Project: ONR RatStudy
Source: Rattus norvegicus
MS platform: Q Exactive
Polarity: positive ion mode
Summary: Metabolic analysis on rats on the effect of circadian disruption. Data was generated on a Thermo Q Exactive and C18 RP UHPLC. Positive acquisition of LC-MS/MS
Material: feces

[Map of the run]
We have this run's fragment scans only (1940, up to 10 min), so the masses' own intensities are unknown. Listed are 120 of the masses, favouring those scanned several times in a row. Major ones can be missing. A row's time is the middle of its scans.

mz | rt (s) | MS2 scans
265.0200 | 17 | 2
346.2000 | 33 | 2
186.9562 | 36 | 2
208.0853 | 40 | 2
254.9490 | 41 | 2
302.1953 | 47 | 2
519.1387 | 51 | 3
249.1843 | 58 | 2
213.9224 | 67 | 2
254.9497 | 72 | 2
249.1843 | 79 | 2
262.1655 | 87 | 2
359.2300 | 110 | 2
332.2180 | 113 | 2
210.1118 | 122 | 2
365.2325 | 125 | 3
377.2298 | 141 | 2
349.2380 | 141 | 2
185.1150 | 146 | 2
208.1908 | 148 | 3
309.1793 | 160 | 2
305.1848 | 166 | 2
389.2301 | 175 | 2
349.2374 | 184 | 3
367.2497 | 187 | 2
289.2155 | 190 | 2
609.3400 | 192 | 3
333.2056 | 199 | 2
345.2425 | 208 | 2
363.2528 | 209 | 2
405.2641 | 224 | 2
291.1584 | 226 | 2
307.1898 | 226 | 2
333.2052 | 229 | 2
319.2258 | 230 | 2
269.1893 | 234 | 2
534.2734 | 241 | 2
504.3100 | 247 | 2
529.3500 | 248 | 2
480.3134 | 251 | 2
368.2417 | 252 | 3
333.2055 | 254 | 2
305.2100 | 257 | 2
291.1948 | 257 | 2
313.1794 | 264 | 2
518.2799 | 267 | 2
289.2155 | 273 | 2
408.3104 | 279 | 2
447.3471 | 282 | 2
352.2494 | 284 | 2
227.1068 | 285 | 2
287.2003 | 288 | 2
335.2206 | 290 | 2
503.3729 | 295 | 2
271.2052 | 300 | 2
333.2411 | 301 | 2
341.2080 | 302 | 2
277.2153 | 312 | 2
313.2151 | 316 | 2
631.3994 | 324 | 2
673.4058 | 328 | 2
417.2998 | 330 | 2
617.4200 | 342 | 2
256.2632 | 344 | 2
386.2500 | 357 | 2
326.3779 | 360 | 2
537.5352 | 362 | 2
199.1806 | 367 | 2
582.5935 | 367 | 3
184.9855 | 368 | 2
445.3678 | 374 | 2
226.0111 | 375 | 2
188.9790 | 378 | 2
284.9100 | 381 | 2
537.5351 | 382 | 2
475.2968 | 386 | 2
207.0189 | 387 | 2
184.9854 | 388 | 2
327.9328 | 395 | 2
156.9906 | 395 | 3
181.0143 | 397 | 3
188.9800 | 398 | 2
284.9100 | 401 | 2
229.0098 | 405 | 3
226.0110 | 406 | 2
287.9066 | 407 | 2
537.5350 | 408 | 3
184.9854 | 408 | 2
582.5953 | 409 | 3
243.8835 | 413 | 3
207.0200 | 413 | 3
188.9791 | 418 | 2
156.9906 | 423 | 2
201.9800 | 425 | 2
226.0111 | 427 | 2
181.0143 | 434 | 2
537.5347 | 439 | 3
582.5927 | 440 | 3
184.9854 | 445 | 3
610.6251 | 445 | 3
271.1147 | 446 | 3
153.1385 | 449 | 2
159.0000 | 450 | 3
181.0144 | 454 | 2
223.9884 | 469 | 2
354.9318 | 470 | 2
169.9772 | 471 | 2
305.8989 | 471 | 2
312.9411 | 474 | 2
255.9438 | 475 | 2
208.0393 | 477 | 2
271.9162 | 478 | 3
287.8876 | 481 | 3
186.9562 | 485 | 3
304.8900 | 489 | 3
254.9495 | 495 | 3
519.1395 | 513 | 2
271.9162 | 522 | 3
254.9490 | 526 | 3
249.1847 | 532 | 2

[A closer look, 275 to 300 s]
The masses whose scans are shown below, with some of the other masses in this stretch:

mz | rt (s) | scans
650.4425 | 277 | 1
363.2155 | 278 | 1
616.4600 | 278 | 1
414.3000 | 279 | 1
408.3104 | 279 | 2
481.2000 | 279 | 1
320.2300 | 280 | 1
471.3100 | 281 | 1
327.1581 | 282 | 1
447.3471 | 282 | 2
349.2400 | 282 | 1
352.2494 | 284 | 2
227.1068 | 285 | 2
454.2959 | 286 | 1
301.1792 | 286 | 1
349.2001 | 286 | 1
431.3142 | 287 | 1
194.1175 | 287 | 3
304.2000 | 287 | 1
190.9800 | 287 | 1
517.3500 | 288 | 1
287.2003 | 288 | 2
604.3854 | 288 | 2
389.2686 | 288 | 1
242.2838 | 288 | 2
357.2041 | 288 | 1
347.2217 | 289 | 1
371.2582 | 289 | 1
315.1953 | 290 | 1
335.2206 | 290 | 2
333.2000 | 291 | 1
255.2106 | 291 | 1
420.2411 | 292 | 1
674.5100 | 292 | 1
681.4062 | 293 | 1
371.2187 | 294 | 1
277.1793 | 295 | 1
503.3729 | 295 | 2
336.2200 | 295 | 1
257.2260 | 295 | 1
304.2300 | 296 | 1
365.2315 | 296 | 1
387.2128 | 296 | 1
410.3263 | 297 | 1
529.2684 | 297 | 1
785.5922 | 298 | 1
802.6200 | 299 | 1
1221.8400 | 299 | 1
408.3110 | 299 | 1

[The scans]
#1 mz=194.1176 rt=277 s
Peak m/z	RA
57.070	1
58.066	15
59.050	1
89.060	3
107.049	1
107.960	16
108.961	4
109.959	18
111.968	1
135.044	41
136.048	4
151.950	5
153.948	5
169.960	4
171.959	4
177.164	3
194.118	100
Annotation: Likely formula C11H15NO2 ([M+H]+, ion C11H16NO2+). Likely class: Benzene and substituted derivatives.
Annotated peaks:
58.066: C3H8N+
135.044: C8H7O2+
194.118: precursor

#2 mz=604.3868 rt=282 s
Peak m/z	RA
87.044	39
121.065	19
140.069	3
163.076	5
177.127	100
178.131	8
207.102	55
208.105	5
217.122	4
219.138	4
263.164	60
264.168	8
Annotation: [M+NH4]+ of C34H50O8, probably Cc1cc(CCC(=O)OCCOCCOCCOC(=O)CCc2cc(C)c(O)c(C(C)(C)C)c2)cc(C(C)(C)C)c1O. Likely class: Benzene and substituted derivatives.
Possible structures for C34H50O8 [M+NH4]+ (probability):
Cc1cc(CCC(=O)OCCOCCOCCOC(=O)CCc2cc(C)c(O)c(C(C)(C)C)c2)cc(C(C)(C)C)c1O (0.85)
other (0.15)
Annotated peaks:
87.044: C4H7O2+
121.065: C8H9O+
163.076: C10H11O2+
177.127: C12H17O+ from *Cc1cc(C)c(O)c(C(C)(C)C)c1
207.102: C12H15O3+
263.164: C16H23O3+ from *CCOC(=O)CCc1cc(C)c(O)c(C(C)(C)C)c1

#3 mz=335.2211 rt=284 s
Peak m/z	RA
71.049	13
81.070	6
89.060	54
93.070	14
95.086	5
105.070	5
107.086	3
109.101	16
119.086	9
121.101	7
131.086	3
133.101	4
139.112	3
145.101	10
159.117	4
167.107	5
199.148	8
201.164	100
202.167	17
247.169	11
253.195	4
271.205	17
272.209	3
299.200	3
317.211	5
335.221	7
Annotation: Likely formula C20H30O4 ([M+H]+, ion C20H31O4+).
Possible structures for C20H30O4 [M+H]+ (probability):
CC(C)C1(O)C=C2C(=O)CC3C(C)(C(=O)O)CCCC3(C)C2CC1 (0.08)
CC1(C(=O)O)CCCC2(C)C3CC4OC(C)(C)C4(O)C=C3CCC12 (0.04)
other (0.88)
Annotated peaks:
71.049: C4H7O+
81.070: C6H9+
93.070: C7H9+
95.086: C7H11+
105.070: C8H9+
109.101: C8H13+
119.086: C9H11+
121.101: C9H13+
145.101: C11H13+
159.117: C12H15+
167.107: C10H15O2+
199.148: C15H19+
201.164: C15H21+
247.169: C16H23O2+
271.205: C19H27O+
317.211: C20H29O3+
335.221: precursor

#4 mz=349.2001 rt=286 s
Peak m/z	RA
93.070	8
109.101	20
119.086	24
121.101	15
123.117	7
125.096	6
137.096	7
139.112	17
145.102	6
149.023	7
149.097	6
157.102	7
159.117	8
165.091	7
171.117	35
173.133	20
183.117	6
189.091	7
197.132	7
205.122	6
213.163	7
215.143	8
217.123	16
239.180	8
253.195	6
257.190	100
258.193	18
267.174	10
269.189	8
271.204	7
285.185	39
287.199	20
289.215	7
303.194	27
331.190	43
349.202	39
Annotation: Composition C20H29O5+; not identified further.
Annotated peaks:
93.070: C7H9+
109.101: C8H13+
119.086: C9H11+
121.101: C9H13+
123.117: C9H15+
125.096: C8H13O+
137.096: C9H13O+
139.112: C9H15O+
145.102: C11H13+
149.023: C8H5O3+
149.097: C10H13O+
157.102: C12H13+
159.117: C12H15+
165.091: C10H13O2+
171.117: C13H15+
173.133: C13H17+
183.117: C14H15+
189.091: C12H13O2+
197.132: C15H17+
205.122: C13H17O2+
213.163: C16H21+
215.143: C15H19O+
217.123: C14H17O2+
239.180: C18H23+
253.195: C19H25+
257.190: C18H25O+
267.174: C19H23O+
269.189: C19H25O+
271.204: C19H27O+
285.185: C19H25O2+
287.199: C19H27O2+
303.194: C19H27O3+
331.190: C20H27O4+
349.202: precursor

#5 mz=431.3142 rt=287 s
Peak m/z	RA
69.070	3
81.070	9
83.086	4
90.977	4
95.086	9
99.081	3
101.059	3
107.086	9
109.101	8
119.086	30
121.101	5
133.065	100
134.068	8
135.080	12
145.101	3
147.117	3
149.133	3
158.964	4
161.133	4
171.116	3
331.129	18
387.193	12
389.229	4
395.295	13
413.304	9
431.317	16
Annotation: Likely formula C27H42O4 ([M+H]+, ion C27H43O4+).
Annotated peaks:
81.070: C6H9+
95.086: C7H11+
107.086: C8H11+
109.101: C8H13+
119.086: C9H11+
121.101: C9H13+
133.065: C9H9O+
135.080: C9H11O+
395.295: C27H39O2+
413.304: C27H41O3+
431.317: precursor

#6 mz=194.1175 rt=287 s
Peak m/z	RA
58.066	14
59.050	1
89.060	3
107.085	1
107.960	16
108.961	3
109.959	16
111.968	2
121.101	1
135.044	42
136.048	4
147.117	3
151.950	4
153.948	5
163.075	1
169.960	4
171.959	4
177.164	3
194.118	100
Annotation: Likely formula C11H15NO2 ([M+H]+, ion C11H16NO2+). Likely class: Benzene and substituted derivatives.
Annotated peaks:
58.066: C3H8N+
135.044: C8H7O2+
194.118: precursor

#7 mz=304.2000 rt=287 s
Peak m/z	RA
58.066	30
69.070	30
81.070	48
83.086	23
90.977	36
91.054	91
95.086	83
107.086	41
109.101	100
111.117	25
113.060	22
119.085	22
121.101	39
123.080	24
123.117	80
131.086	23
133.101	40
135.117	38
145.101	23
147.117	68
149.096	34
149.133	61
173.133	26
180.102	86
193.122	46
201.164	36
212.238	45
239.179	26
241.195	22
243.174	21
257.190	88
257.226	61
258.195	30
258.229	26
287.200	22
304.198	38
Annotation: Low-mass fragments fit 173.133 C13H17+, 149.133 C11H17+, 147.117 C11H15+, 145.101 C11H13+, 135.117 C10H15+, 133.101 C10H13+, 131.086 C10H11+, 123.117 C9H15+, 121.101 C9H13+, 119.085 C9H11+, 111.117 C8H15+, 109.101 C8H13+, 107.086 C8H11+, 95.086 C7H11+, 91.054 C7H7+, 83.086 C6H11+, 81.070 C6H9+, 69.070 C5H9+, 58.066 C3H8N+. Often a marker: 91.054 (benzyl or tropylium); isomers are possible. Formula candidates: C17H26N3O2+ 0.21. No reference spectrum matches.

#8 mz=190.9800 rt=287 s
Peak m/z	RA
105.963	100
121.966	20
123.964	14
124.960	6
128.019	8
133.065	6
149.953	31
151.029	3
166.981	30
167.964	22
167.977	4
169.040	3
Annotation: Likely inorganic or metal-containing ion.

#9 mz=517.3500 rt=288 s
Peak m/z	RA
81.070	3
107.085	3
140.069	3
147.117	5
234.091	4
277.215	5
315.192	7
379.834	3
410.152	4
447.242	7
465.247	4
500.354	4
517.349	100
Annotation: Best ion formula, uncertain: C29H50NaO6+. A better scan would help confirm this.

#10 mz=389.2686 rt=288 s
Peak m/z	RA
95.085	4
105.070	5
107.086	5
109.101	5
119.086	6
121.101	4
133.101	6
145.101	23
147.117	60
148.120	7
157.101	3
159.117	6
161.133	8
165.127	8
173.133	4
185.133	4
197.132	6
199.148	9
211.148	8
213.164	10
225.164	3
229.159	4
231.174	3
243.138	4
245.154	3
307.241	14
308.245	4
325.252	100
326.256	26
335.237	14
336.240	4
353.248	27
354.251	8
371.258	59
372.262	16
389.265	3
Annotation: Composition C24H37O4+; not identified further. Likely class: Steroids and steroid derivatives.
Annotated peaks:
95.085: C7H11+
105.070: C8H9+
107.086: C8H11+
109.101: C8H13+
119.086: C9H11+
133.101: C10H13+
145.101: C11H13+
147.117: C11H15+
159.117: C12H15+
161.133: C12H17+
165.127: C11H17O+
197.132: C15H17+
199.148: C15H19+
211.148: C16H19+
213.164: C16H21+
229.159: C16H21O+
307.241: C23H31+
325.252: C23H33O+
335.237: C24H31O+
353.248: C24H33O2+
371.258: C24H35O3+
389.265: precursor

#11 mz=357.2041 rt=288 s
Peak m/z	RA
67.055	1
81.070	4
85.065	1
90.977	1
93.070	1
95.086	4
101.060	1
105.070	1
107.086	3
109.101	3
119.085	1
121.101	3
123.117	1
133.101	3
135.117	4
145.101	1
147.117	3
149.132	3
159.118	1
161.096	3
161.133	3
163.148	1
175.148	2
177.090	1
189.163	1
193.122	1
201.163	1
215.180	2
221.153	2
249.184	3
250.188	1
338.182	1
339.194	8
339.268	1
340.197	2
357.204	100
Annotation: Appears at about the same time as scan 3, and the two masses fit one molecule, C20H30O4, as [M+H]+ there and [M+Na]+ here. Without that clue: Losses from the precursor: H2O to 339.194. Low-mass fragments fit 163.148 C12H19+, 161.133 C12H17+, 159.118 C12H15+, 149.132 C11H17+, 147.117 C11H15+, 145.101 C11H13+, 135.117 C10H15+, 133.101 C10H13+, 123.117 C9H15+, 121.101 C9H13+, 119.085 C9H11+, 109.101 C8H13+, 107.086 C8H11+, 105.070 C8H9+, 101.060 C5H9O2+, 95.086 C7H11+, 93.070 C7H9+, 81.070 C6H9+, 67.055 C5H7+. Formula candidates: C17H29N2O6+ 0.11. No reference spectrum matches.

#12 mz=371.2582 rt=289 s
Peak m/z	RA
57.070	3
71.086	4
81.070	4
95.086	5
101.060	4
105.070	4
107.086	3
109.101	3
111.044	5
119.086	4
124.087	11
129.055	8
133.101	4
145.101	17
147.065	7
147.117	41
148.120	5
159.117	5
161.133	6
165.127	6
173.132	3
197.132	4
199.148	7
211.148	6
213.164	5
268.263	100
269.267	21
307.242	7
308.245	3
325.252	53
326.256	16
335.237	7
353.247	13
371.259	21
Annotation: Composition C24H35O3+; not identified further.

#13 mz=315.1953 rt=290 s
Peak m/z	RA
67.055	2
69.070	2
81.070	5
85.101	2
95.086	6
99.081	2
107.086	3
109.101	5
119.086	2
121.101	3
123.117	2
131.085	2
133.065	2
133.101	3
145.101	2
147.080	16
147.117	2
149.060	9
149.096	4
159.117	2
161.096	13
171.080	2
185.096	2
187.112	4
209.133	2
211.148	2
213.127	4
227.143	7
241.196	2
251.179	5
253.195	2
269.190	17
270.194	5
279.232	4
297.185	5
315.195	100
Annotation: Composition C20H27O3+; not identified further. Likely class: Prenol lipids.
Annotated peaks:
67.055: C5H7+
69.070: C5H9+
81.070: C6H9+
85.101: C6H13+
95.086: C7H11+
99.081: C6H11O+
107.086: C8H11+
109.101: C8H13+
119.086: C9H11+
121.101: C9H13+
123.117: C9H15+
131.085: C10H11+
133.065: C9H9O+
133.101: C10H13+
145.101: C11H13+
147.080: C10H11O+
147.117: C11H15+
149.060: C9H9O2+
149.096: C10H13O+
159.117: C12H15+
161.096: C11H13O+
171.080: C12H11O+
185.096: C13H13O+
187.112: C13H15O+
209.133: C16H17+
211.148: C16H19+
213.127: C15H17O+
227.143: C16H19O+
241.196: C18H25+
251.179: C19H23+
253.195: C19H25+
269.190: C19H25O+
297.185: C20H25O2+
315.195: precursor

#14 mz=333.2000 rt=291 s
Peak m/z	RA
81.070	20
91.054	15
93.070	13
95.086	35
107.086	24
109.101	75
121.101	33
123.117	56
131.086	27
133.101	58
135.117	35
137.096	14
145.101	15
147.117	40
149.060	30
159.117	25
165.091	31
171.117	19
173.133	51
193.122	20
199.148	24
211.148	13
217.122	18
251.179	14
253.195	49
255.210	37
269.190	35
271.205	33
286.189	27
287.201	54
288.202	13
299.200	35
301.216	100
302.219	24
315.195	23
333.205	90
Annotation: Low-mass fragments fit 173.133 C13H17+, 171.117 C13H15+, 159.117 C12H15+, 147.117 C11H15+, 145.101 C11H13+, 135.117 C10H15+, 133.101 C10H13+, 131.086 C10H11+, 123.117 C9H15+, 121.101 C9H13+, 109.101 C8H13+, 107.086 C8H11+, 95.086 C7H11+, 93.070 C7H9+, 91.054 C7H7+, 81.070 C6H9+. Formula candidates: C20H30O2P+ 0.16. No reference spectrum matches.

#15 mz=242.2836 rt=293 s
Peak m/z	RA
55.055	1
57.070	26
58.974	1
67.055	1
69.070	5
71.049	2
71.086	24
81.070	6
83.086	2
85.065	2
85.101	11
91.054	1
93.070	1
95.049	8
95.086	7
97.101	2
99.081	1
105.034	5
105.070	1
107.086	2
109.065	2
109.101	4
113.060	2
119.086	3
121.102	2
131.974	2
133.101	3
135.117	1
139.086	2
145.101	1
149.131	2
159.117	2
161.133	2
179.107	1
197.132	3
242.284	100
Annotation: Composition C16H36N+; not identified further. Likely class: Organonitrogen compounds.
Annotated peaks:
57.070: C4H9+
69.070: C5H9+
71.086: C5H11+
83.086: C6H11+
85.101: C6H13+
97.101: C7H13+
242.284: precursor

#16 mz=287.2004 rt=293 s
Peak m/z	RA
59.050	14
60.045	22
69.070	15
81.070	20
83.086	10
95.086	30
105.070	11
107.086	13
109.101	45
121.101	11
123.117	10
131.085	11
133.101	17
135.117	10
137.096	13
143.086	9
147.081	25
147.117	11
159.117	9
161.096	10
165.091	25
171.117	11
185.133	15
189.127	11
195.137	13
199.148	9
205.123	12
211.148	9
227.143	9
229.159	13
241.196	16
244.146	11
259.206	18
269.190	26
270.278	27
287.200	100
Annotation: Best ion formula, uncertain: C19H27O2+.
Annotated peaks:
59.050: C3H7O+
69.070: C5H9+
81.070: C6H9+
83.086: C6H11+
95.086: C7H11+
105.070: C8H9+
107.086: C8H11+
109.101: C8H13+
121.101: C9H13+
123.117: C9H15+
131.085: C10H11+
133.101: C10H13+
135.117: C10H15+
137.096: C9H13O+
143.086: C11H11+
147.081: C10H11O+
147.117: C11H15+
159.117: C12H15+
161.096: C11H13O+
165.091: C10H13O2+
171.117: C13H15+
185.133: C14H17+
189.127: C13H17O+
195.137: C12H19O2+
199.148: C15H19+
205.123: C13H17O2+
211.148: C16H19+
227.143: C16H19O+
229.159: C16H21O+
241.196: C18H25+
244.146: C16H20O2+•
259.206: C18H27O+
269.190: C19H25O+
287.200: precursor

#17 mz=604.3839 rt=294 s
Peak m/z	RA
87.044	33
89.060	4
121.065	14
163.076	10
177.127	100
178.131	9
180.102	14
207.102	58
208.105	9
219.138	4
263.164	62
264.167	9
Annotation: [M+NH4]+ of C34H50O8, probably Cc1cc(CCC(=O)OCCOCCOCCOC(=O)CCc2cc(C)c(O)c(C(C)(C)C)c2)cc(C(C)(C)C)c1O. Likely class: Benzene and substituted derivatives.
Possible structures for C34H50O8 [M+NH4]+ (probability):
Cc1cc(CCC(=O)OCCOCCOCCOC(=O)CCc2cc(C)c(O)c(C(C)(C)C)c2)cc(C(C)(C)C)c1O (0.84)
other (0.16)
Annotated peaks:
87.044: C4H7O2+
121.065: C8H9O+
163.076: C10H11O2+
177.127: C12H17O+ from *Cc1cc(C)c(O)c(C(C)(C)C)c1
180.102: C10H14NO2+
207.102: C12H15O3+
263.164: C16H23O3+ from *CCOC(=O)CCc1cc(C)c(O)c(C(C)(C)C)c1

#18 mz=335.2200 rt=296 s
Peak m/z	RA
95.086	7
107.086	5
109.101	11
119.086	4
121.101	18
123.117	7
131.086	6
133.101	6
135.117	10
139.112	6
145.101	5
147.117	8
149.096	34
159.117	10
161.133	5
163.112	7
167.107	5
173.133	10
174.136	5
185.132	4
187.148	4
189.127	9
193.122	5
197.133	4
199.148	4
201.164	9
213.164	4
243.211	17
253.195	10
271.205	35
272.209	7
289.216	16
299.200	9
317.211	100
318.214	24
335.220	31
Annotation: Likely formula C20H30O4 ([M+H]+, ion C20H31O4+).
Possible structures for C20H30O4 [M+H]+ (probability):
C=CC1(C)CC(O)C2(CCC3C(C)(C(=O)O)CCCC3(C)C2=O)C1 (0.32)
CC(C)C1(O)C=C2C(=O)CC3C(C)(C(=O)O)CCCC3(C)C2CC1 (0.12)
9,13-Epidioxy-8(14)-abieten-18-oic acid, CC(C)C12C=C3CCC4C(C)(C(=O)O)CCCC4(C)C3(CC1)OO2 (0.09)
8alpha-8-Hydroxy-12-oxo-13-abieten-18-oic acid, CC(C)C1=CC2(O)CCC3C(C)(C(=O)O)CCCC3(C)C2CC1=O (0.07)
CC1(C(=O)O)CCCC2(C)C3CC4OC(C)(C)C4(O)C=C3CCC12 (0.05)
other (0.35)
Annotated peaks:
95.086: C7H11+
107.086: C8H11+
109.101: C8H13+
119.086: C9H11+
121.101: C9H13+
123.117: C9H15+
131.086: C10H11+
133.101: C10H13+
135.117: C10H15+
139.112: C9H15O+
145.101: C11H13+
147.117: C11H15+
149.096: C10H13O+
159.117: C12H15+
161.133: C12H17+
163.112: C11H15O+
167.107: C10H15O2+
173.133: C13H17+
185.132: C14H17+
187.148: C14H19+
189.127: C13H17O+
193.122: C12H17O2+
199.148: C15H19+
201.164: C15H21+
213.164: C16H21+
243.211: C18H27+
253.195: C19H25+
271.205: C19H27O+
289.216: C19H29O2+
299.200: C20H27O2+
317.211: C20H29O3+
335.220: precursor

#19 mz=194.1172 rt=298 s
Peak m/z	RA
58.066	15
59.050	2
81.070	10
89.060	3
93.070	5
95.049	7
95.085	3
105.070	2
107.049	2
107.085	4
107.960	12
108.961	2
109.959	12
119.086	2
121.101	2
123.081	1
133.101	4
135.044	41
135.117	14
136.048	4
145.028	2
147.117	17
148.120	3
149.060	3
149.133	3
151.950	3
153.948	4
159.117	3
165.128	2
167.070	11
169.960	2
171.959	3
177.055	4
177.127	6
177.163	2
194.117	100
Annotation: Likely formula C11H15NO2 ([M+H]+, ion C11H16NO2+).
Possible structures for C11H15NO2 [M+H]+ (probability):
CNC(C)Cc1cccc(C(=O)O)c1 (in silico) (0.05)
1,3-Benzodioxolylbutanamine, CCC(N)Cc1ccc2c(c1)OCO2 (0.04)
1-isocyanato-3-methyl-2-oxatricyclo[3.3.1.13,7]decane, CC12CC3CC(C1)CC(N=C=O)(C3)O2 (0.03)
other (0.88)
Annotated peaks:
58.066: C3H8N+
81.070: C6H9+
93.070: C7H9+
95.049: C6H7O+
95.085: C7H11+
105.070: C8H9+
107.049: C7H7O+
107.085: C8H11+
119.086: C9H11+
121.101: C9H13+
133.101: C10H13+
135.044: C8H7O2+
135.117: C10H15+
149.060: C9H9O2+
194.117: precursor

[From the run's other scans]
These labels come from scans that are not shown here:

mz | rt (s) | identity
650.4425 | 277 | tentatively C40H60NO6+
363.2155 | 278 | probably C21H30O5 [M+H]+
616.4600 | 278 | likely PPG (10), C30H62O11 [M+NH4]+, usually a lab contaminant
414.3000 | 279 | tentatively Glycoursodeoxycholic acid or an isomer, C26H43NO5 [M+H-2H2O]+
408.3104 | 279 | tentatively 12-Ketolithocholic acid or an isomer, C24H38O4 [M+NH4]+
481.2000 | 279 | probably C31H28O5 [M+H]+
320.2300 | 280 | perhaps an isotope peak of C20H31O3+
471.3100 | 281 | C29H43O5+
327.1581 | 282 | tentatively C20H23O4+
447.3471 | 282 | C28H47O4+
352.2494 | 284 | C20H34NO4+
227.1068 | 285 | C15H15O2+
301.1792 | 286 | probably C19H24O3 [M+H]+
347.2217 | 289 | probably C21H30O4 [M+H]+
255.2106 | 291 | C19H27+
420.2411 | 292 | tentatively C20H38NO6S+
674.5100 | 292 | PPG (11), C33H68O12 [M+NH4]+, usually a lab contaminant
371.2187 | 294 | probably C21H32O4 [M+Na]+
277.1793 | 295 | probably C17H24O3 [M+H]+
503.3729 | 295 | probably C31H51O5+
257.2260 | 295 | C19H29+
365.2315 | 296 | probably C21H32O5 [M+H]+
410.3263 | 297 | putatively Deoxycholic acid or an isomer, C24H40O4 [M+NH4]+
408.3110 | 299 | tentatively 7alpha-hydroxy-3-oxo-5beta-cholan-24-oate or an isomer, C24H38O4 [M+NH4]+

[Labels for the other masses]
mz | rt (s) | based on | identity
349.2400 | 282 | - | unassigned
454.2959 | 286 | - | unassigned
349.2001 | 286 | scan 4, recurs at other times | C20H29O5+ (perhaps background, or a peak's tail)
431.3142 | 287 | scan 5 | probably C27H42O4 [M+H]+
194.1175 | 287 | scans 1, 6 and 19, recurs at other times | probably C11H15NO2 [M+H]+ (perhaps background, or a peak's tail)
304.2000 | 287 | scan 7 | unassigned
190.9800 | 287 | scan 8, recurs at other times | probably an inorganic or metal-containing ion (perhaps background, or a peak's tail)
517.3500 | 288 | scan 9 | tentatively C29H50NaO6+
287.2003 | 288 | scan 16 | tentatively C19H27O2+
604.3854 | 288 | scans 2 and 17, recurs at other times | likely Cc1cc(CCC(=O)OCCOCCOCCOC(=O)CCc2cc(C)c(O)c(C(C)(C)C)c2)cc(C(C)(C)C)c1O, C34H50O8 [M+NH4]+, usually a lab contaminant (perhaps background, or a peak's tail)
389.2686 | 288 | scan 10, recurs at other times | C24H37O4+ (perhaps background, or a peak's tail)
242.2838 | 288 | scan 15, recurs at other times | C16H36N+ (perhaps background, or a peak's tail)
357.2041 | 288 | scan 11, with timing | probably [M+Na]+ of the molecule that gives 335.2206 (C20H30O4)
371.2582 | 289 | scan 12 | probably C24H35O3+
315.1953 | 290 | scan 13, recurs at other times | C20H27O3+ (perhaps background, or a peak's tail)
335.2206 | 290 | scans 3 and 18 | probably C20H30O4 [M+H]+
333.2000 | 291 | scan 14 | unassigned
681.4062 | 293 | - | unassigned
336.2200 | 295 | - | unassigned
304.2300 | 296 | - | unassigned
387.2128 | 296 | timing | probably [M+Na]+ of the molecule that gives 365.2315 (C21H32O5)
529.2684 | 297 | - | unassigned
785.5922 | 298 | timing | probably [2M+H]+ of the molecule that gives 410.3263 (putatively Deoxycholic acid or an isomer)
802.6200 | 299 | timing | probably [2M+NH4]+ of the molecule that gives 410.3263 (putatively Deoxycholic acid or an isomer)
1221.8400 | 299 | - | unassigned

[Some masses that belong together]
- At 290 s, 2 masses probably come from one molecule, C20H30O4: 335.2206 [M+H]+ and 357.2041 [M+Na]+.
- At 296 s, 2 masses probably come from one molecule, C21H32O5: 365.2315 [M+H]+ and 387.2128 [M+Na]+.
- At 297 s, 3 masses probably come from one molecule, putatively Deoxycholic acid or an isomer (C24H40O4): 410.3263 [M+NH4]+, 785.5922 [2M+H]+ and 802.6200 [2M+NH4]+.